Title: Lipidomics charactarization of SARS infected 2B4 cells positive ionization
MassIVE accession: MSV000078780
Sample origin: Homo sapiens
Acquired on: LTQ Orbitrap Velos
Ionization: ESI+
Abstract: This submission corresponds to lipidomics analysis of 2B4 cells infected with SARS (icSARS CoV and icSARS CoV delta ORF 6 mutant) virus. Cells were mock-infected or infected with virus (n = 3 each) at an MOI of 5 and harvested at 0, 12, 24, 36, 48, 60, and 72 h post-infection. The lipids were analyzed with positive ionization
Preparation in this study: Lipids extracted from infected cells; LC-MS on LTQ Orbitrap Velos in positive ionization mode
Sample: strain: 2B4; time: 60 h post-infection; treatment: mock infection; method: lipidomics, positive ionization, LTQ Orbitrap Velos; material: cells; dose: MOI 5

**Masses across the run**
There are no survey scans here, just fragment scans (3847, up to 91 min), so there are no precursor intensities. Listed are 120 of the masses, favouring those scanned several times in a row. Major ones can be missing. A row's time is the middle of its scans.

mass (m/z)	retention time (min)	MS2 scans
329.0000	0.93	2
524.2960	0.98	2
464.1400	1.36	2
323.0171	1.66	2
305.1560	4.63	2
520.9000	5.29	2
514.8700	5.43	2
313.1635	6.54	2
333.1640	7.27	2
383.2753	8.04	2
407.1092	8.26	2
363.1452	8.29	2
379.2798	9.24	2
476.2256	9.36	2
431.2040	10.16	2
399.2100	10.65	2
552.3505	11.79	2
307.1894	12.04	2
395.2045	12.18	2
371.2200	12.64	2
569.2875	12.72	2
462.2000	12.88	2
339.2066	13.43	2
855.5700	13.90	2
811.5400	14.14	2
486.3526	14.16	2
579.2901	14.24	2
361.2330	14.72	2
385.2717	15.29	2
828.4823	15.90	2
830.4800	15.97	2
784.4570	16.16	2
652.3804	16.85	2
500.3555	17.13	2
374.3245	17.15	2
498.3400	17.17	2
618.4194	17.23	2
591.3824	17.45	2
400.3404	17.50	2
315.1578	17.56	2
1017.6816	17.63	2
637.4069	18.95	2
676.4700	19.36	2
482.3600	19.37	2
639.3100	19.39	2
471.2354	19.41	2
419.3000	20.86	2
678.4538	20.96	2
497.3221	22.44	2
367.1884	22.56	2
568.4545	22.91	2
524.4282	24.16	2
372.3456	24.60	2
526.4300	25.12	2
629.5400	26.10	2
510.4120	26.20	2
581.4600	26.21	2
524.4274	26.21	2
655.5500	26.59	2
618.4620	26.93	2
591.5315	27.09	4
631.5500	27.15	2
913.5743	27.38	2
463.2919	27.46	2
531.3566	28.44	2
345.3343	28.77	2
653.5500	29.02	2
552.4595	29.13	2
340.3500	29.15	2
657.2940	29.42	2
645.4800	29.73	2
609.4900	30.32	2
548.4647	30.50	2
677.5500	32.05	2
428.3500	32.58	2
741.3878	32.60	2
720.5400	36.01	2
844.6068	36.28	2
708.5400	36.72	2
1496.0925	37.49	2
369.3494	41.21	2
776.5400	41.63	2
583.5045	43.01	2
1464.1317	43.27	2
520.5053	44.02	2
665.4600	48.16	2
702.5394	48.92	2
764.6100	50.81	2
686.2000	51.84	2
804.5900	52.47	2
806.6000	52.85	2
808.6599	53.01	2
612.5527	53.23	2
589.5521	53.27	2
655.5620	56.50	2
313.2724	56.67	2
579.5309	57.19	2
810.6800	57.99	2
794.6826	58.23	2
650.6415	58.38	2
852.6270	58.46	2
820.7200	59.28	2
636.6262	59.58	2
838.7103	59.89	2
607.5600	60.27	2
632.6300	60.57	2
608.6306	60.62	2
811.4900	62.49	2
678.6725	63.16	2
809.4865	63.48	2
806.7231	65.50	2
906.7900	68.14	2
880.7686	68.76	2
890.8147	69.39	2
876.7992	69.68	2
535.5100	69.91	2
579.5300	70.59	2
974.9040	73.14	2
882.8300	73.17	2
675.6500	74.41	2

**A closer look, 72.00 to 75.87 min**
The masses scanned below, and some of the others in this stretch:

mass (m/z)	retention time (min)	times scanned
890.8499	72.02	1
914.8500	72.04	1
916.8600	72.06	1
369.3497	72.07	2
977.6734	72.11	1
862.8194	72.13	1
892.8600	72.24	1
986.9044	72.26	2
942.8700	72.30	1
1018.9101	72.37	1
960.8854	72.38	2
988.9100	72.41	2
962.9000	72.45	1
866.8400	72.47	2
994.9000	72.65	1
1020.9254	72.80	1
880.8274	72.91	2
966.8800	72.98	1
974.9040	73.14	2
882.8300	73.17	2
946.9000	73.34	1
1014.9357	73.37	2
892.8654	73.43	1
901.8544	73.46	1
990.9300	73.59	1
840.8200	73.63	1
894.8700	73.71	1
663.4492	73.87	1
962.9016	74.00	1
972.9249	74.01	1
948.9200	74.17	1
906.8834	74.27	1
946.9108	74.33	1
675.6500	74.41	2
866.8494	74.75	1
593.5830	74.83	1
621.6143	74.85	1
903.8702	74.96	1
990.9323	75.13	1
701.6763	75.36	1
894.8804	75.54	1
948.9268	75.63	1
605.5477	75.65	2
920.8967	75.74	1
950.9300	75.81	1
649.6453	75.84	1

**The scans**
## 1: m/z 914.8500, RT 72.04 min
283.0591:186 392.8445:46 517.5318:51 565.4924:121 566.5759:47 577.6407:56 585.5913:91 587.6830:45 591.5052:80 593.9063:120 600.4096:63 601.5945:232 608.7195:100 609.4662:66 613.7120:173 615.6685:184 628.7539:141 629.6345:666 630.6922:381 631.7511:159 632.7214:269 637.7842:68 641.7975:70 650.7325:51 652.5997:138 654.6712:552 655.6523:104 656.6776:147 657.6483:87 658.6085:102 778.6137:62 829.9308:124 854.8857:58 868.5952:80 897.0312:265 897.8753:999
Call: Best ion formula, uncertain: C59H112NO5+. Another ion of the same compound would help confirm this.

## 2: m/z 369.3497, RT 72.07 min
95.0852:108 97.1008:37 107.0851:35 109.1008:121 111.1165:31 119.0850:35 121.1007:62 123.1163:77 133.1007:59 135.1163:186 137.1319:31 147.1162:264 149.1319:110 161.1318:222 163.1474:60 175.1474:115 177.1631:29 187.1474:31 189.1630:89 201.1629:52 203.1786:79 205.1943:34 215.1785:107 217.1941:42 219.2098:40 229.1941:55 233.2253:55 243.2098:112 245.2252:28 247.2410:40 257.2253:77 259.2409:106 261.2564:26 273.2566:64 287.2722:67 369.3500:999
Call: The ion is C27H45+. Class: Steroids and steroid derivatives.
Peak assignments:
95.0852 C7H11+
97.1008 C7H13+
107.0851 C8H11+
109.1008 C8H13+
111.1165 C8H15+
119.0850 C9H11+
121.1007 C9H13+
123.1163 C9H15+
133.1007 C10H13+
135.1163 C10H15+
137.1319 C10H17+
147.1162 C11H15+
149.1319 C11H17+
161.1318 C12H17+
163.1474 C12H19+
175.1474 C13H19+
177.1631 C13H21+
187.1474 C14H19+
189.1630 C14H21+
201.1629 C15H21+
203.1786 C15H23+
205.1943 C15H25+
215.1785 C16H23+
217.1941 C16H25+
219.2098 C16H27+
229.1941 C17H25+
233.2253 C17H29+
243.2098 C18H27+
245.2252 C18H29+
247.2410 C18H31+
257.2253 C19H29+
259.2409 C19H31+
261.2564 C19H33+
273.2566 C20H33+ loss of C7H12
287.2722 C21H35+ loss of C6H10
369.3500 C27H45+ (precursor)

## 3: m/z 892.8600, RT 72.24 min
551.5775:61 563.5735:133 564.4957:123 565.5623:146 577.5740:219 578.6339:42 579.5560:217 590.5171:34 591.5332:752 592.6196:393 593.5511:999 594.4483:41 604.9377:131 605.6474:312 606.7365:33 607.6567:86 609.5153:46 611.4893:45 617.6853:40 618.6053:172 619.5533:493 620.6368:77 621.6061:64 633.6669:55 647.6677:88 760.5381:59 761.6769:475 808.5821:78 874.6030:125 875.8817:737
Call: Best ion formula, uncertain: C57H114NO5+. This scan alone may not settle the call.

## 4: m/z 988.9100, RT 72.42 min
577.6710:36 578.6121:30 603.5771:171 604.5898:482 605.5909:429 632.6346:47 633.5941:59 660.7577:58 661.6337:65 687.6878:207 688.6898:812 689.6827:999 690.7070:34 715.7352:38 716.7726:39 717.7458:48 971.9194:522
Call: Best ion formula, uncertain: C63H120NO6+. What was isolated is the M+2 isotope of that ion.

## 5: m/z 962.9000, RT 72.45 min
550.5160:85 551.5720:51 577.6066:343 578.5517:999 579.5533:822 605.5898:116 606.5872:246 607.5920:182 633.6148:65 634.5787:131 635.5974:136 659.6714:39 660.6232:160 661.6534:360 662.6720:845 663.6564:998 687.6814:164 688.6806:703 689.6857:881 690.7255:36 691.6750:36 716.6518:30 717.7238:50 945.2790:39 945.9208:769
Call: Best ion formula, uncertain: C61H118NO6+. What was isolated is the M+2 isotope of that ion.

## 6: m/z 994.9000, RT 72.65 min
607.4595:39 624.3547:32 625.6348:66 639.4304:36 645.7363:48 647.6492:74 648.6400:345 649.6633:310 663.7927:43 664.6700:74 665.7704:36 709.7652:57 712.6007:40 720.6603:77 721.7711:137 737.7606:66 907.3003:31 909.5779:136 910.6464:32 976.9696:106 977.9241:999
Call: Best ion formula, uncertain: C65H118NO5+. What was isolated is the M+2 isotope of that ion.

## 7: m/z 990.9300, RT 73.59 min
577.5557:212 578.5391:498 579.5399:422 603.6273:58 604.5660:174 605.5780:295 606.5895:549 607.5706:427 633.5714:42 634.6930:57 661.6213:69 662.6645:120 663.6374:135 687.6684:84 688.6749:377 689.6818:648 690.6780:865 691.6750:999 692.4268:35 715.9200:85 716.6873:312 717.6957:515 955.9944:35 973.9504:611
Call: Best ion formula, uncertain: C63H122NO6+. What was isolated is the M+2 isotope of that ion.

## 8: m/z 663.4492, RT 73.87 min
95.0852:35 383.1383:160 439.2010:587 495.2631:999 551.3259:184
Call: Likely Tris(2,4-di-tert-butylphenyl)phosphate, CC(C)(C)c1ccc(OP(=O)(Oc2ccc(C(C)(C)C)cc2C(C)(C)C)Oc2ccc(C(C)(C)C)cc2C(C)(C)C)c(C(C)(C)C)c1 or a close isomer (C42H63O4P, [M+H]+). Class: Organic phosphoric acids and derivatives.
Peak assignments:
383.1383 C22H24O4P+
439.2010 C26H32O4P+
495.2631 C30H40O4P+
551.3259 C34H48O4P+
Candidates for C42H63O4P [M+H]+, with the chance of each:
Tris(2,4-di-tert-butylphenyl)phosphate, CC(C)(C)c1ccc(OP(=O)(Oc2ccc(C(C)(C)C)cc2C(C)(C)C)Oc2ccc(C(C)(C)C)cc2C(C)(C)C)c(C(C)(C)C)c1 0.43
tris(3,5-ditert-butylphenyl) phosphate, CC(C)(C)c1cc(OP(=O)(Oc2cc(C(C)(C)C)cc(C(C)(C)C)c2)Oc2cc(C(C)(C)C)cc(C(C)(C)C)c2)cc(C(C)(C)C)c1 0.03
none of these 0.54

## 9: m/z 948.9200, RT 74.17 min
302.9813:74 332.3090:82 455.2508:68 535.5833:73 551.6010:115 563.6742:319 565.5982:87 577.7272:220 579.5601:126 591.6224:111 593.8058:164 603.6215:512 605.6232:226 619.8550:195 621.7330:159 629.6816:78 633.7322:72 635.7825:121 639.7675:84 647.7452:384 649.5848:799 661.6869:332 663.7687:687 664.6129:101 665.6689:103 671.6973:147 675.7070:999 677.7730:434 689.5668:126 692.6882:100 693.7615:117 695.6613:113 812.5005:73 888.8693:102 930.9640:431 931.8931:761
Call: Best ion formula, uncertain: C61H120NO5+. What was isolated is the M+2 isotope of that ion.

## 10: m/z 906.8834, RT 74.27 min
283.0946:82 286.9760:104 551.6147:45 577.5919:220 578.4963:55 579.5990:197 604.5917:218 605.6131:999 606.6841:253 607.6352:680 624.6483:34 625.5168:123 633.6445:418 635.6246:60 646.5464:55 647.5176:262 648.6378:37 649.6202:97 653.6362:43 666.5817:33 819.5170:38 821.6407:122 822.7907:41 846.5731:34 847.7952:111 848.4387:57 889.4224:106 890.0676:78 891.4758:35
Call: Best ion formula, uncertain: C58H116NO5+. This scan alone may not settle the call.

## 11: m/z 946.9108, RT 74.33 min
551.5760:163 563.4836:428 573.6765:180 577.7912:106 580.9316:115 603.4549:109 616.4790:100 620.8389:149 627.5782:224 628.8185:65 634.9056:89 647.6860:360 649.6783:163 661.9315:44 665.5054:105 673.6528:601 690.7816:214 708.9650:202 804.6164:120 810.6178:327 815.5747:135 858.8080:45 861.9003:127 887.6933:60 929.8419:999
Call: Best ion formula, uncertain: C61H120NO5+.

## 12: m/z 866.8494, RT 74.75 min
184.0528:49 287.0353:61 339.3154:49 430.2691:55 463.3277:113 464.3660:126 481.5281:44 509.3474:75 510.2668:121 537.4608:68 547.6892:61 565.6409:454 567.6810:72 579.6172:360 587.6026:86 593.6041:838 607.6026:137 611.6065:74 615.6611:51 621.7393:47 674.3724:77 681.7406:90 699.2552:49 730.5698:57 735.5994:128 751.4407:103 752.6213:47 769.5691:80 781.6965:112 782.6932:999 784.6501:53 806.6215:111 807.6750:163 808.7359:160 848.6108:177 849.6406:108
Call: Best ion formula, uncertain: C55H112NO5+. This scan alone may not settle the call.

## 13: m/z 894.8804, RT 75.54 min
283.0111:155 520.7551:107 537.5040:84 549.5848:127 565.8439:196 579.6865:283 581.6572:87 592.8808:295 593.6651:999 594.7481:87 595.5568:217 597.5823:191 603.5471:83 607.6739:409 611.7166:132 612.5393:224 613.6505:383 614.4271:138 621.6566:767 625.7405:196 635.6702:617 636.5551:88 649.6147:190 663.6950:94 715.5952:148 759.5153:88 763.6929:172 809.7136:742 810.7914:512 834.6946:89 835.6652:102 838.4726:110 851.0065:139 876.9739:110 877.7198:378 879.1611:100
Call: Best ion formula, uncertain: C57H116NO5+.

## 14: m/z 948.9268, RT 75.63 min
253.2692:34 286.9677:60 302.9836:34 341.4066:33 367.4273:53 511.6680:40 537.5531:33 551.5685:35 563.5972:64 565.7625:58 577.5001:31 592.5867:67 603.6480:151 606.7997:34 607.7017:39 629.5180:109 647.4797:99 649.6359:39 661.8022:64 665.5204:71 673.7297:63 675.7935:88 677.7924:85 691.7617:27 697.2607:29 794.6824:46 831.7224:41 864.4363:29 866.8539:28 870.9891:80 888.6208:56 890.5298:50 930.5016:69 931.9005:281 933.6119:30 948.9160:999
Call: Best ion formula, uncertain: C61H122NO5+.

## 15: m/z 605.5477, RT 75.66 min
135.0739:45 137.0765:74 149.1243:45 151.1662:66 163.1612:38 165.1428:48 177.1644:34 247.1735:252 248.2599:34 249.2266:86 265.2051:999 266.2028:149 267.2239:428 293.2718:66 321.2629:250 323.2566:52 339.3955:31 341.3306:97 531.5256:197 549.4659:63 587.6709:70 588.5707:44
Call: The ion is C39H73O4+. This scan alone may not settle the call.

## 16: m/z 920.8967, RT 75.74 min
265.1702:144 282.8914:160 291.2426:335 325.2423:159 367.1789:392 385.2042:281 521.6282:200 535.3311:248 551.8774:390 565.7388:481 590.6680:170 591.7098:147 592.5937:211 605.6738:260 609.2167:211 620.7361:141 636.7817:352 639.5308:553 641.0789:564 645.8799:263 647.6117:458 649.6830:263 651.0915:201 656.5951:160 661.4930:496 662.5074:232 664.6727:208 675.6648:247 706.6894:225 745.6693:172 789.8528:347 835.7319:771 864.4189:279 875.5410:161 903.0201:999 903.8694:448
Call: Best ion formula, uncertain: C59H118NO5+.

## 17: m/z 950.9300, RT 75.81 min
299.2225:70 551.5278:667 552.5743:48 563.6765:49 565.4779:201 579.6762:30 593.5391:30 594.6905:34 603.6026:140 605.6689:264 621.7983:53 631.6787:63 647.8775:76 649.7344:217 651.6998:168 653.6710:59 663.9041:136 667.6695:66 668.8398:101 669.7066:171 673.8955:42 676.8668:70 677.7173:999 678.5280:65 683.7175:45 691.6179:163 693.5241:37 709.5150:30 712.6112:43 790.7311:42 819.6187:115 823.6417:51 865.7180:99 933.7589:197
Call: Best ion formula, uncertain: C61H122NO5+. What was isolated is the M+2 isotope of that ion.

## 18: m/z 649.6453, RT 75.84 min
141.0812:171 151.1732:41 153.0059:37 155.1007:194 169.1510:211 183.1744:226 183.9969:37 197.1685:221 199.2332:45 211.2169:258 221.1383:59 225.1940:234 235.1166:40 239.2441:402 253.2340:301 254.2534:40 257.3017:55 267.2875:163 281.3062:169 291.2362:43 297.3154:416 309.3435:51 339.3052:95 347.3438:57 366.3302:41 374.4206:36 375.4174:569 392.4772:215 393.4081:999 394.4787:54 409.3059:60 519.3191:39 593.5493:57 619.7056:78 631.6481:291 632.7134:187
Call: Best ion formula, uncertain: C43H85O3+.

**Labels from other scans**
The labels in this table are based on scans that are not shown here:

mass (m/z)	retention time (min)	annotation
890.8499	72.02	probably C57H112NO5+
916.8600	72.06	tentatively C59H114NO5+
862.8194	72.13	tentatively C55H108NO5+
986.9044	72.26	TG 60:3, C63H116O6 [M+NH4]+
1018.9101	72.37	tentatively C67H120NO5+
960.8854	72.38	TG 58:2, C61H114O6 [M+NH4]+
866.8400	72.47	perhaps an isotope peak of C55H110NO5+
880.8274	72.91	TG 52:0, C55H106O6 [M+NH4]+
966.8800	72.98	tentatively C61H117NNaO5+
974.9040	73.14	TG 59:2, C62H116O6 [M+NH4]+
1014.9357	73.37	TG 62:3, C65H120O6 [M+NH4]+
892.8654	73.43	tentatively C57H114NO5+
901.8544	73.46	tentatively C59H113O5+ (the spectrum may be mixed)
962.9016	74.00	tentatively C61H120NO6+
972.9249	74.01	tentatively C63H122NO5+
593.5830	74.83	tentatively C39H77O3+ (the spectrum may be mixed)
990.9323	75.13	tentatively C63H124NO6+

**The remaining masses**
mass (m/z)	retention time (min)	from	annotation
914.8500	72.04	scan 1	tentatively C59H112NO5+
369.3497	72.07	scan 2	C27H45+
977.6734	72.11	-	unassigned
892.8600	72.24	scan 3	tentatively C57H114NO5+
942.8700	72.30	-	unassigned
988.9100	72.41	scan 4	perhaps an isotope peak of C63H120NO6+
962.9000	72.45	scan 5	perhaps an isotope peak of C61H118NO6+
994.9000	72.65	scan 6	perhaps an isotope peak of C65H118NO5+
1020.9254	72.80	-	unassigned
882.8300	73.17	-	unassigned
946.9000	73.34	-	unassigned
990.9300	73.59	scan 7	perhaps an isotope peak of C63H122NO6+
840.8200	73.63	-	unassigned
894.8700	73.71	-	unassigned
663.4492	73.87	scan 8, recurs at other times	likely Tris(2,4-di-tert-butylphenyl)phosphate or an isomer, C42H63O4P [M+H]+, usually a lab contaminant (perhaps background, or a peak's tail)
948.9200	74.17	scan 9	perhaps an isotope peak of C61H120NO5+
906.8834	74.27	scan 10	tentatively C58H116NO5+
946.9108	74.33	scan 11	tentatively C61H120NO5+
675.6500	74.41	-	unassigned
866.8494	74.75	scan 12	tentatively C55H112NO5+
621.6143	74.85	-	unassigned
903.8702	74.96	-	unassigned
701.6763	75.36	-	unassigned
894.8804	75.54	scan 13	tentatively C57H116NO5+
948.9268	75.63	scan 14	tentatively C61H122NO5+
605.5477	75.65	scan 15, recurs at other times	probably C39H73O4+ (perhaps background, or a peak's tail)
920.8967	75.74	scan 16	tentatively C59H118NO5+
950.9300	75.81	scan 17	perhaps an isotope peak of C61H122NO5+
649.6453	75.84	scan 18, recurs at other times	tentatively C43H85O3+ (perhaps background, or a peak's tail)